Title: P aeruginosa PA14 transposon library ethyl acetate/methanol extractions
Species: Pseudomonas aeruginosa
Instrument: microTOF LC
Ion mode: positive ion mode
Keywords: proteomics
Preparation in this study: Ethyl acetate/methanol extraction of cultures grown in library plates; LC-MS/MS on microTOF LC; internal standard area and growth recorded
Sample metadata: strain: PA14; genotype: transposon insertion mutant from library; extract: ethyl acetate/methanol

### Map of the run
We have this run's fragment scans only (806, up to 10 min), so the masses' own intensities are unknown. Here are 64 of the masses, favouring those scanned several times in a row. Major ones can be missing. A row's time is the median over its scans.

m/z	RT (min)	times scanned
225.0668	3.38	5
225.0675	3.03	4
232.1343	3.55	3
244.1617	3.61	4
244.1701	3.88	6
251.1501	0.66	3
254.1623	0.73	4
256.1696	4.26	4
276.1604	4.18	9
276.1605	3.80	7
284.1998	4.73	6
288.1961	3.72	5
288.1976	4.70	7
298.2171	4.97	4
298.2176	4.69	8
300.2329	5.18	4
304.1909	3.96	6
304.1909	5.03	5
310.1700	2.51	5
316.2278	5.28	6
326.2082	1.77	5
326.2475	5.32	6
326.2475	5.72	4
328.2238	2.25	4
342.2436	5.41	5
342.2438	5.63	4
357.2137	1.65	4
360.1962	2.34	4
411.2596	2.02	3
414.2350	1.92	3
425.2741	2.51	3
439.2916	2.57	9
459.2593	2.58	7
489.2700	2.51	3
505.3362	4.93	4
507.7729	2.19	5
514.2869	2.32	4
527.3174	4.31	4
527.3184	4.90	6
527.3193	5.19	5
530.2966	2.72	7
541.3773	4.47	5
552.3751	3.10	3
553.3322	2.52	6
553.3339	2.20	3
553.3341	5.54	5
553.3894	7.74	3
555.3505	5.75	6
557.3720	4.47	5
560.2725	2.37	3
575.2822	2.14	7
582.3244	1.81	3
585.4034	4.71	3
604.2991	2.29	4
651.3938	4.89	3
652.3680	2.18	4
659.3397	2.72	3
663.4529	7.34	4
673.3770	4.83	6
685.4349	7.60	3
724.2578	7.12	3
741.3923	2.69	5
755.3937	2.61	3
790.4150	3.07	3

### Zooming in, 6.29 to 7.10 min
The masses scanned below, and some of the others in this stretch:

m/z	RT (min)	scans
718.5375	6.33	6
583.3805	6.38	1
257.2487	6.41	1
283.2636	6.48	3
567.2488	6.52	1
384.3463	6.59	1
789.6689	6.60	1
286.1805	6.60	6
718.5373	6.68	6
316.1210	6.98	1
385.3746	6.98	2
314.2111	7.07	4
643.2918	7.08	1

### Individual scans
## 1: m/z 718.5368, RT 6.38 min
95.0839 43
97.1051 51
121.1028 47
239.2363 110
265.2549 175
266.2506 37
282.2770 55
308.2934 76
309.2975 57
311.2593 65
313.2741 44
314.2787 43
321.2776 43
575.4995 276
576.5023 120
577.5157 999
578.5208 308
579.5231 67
A weak lead: PE 34:1, C39H76NO8P, [M+H]+. This scan alone may not settle the call.
Fragment ions: m/z 577.5157 C37H69O4+; m/z 321.2776 C21H37O2+; m/z 313.2741 C19H37O3+; m/z 311.2593 C19H35O3+; m/z 308.2934 C20H38NO+; m/z 282.2770 C18H36NO+; m/z 265.2549 C18H33O+; m/z 239.2363 C16H31O+; m/z 121.1028 C9H13+; m/z 95.0839 C7H11+

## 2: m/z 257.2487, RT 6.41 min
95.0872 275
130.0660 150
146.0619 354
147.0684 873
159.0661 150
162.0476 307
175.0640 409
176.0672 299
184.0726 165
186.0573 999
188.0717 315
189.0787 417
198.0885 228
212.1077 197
Best ion formula, uncertain: C16H33O2+. This scan alone may not settle the call. Much of the strong signal is not assigned to this ion.

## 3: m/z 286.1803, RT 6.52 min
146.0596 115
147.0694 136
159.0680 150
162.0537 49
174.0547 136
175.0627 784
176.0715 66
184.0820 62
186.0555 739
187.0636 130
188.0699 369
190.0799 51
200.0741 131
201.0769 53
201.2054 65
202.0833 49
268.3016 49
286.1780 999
C18H24NO2+; most likely C18H23NO2 as [M+H]+. No structure assigned.
Fragment ions: m/z 286.1780 C18H24NO2+ (precursor); m/z 188.0699 C11H10NO2+ (C7H14 lost); m/z 186.0555 C11H8NO2+; m/z 176.0715 C10H10NO2+; m/z 174.0547 C10H8NO2+; m/z 162.0537 C9H8NO2+; m/z 146.0596 C9H8NO+
Structure candidates for C18H23NO2 [M+H]+, most likely first: 1-hydroxy-2-(non-1-en-1-yl)quinolin-4-one, CCCCCCCC=Cc1cc(=O)c2ccccc2n1O, p=21%; not listed, p=79%

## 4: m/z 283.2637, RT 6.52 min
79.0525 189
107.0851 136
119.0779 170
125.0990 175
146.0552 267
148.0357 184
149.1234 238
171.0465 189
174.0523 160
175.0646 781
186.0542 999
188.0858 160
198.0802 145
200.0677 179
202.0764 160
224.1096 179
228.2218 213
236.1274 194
Best ion formula, uncertain: C18H35O2+. This scan alone may not settle the call. Much of the strong signal is not assigned to this ion.

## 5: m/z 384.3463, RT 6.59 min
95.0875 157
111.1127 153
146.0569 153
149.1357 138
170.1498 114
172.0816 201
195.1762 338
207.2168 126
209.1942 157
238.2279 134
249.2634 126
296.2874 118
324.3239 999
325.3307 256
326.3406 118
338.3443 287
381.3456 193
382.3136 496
Best ion formula, uncertain: C23H46NO3+.
Fragment ions: m/z 338.3443 C22H44NO+ (CH2O2 lost); m/z 326.3406 C21H44NO+ (C2H2O2 lost); m/z 324.3239 C21H42NO+ (C2H4O2 lost); m/z 195.1762 C13H23O+
Structure candidates for C23H45NO3 [M+H]+, most likely first: [1-(octadecylamino)-1-oxopropan-2-yl] acetate, CCCCCCCCCCCCCCCCCCNC(=O)C(C)OC(C)=O, p=13%; 5-(octadecylamino)-5-oxopentanoic acid, CCCCCCCCCCCCCCCCCCNC(=O)CCCC(=O)O, p=8%; 3-(2-hydroxyethylamino)henicos-12-enoic acid, CCCCCCCCC=CCCCCCCCCC(CC(=O)O)NCCO, p=4%; not listed, p=75%

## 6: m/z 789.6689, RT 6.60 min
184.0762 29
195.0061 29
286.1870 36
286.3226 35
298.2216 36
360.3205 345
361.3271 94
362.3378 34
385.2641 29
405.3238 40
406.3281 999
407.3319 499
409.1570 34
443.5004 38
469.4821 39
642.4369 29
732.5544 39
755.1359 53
Best ion formula, uncertain: C46H90N2NaO6+.
Fragment ions: m/z 361.3271 C21H45O4+; m/z 360.3205 C22H43NNaO+

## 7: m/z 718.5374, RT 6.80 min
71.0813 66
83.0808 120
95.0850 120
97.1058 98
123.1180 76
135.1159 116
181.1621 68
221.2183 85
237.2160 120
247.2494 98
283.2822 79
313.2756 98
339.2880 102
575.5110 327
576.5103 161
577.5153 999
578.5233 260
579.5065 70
Probably PE 34:1, C39H76NO8P, as [M+H]+.
Fragment ions: m/z 579.5065 C33H72O5P+; m/z 578.5233 C33H73NO4P+; m/z 577.5153 C37H69O4+; m/z 576.5103 C33H71NO4P+; m/z 339.2880 C21H39O3+; m/z 313.2756 C19H37O3+; m/z 135.1159 C10H15+; m/z 123.1180 C9H15+; m/z 95.0850 C7H11+

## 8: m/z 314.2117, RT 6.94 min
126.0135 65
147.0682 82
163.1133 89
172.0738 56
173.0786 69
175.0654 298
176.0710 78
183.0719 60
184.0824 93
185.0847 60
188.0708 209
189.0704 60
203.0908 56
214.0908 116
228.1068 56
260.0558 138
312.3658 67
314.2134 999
C20H28NO2+; most likely C20H27NO2 as [M+H]+. No structure assigned.

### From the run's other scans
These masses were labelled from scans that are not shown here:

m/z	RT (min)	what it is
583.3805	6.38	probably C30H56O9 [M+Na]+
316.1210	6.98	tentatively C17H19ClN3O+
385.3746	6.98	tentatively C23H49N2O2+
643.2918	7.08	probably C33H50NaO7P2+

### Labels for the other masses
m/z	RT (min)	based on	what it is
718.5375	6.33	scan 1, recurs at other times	tentatively PE 34:1, C39H76NO8P [M+H]+ (perhaps background, or a peak's tail)
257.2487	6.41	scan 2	tentatively C16H33O2+ (the spectrum may be mixed)
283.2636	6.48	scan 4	tentatively C18H35O2+ (the spectrum may be mixed)
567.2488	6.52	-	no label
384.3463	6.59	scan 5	tentatively C23H46NO3+
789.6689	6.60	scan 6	tentatively C46H90N2NaO6+
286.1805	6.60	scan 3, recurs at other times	probably C18H23NO2 [M+H]+ (perhaps background, or a peak's tail)
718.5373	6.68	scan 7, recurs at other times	likely PE 34:1, C39H76NO8P [M+H]+ (perhaps background, or a peak's tail)
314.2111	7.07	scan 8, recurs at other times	probably C20H27NO2 [M+H]+ (perhaps background, or a peak's tail)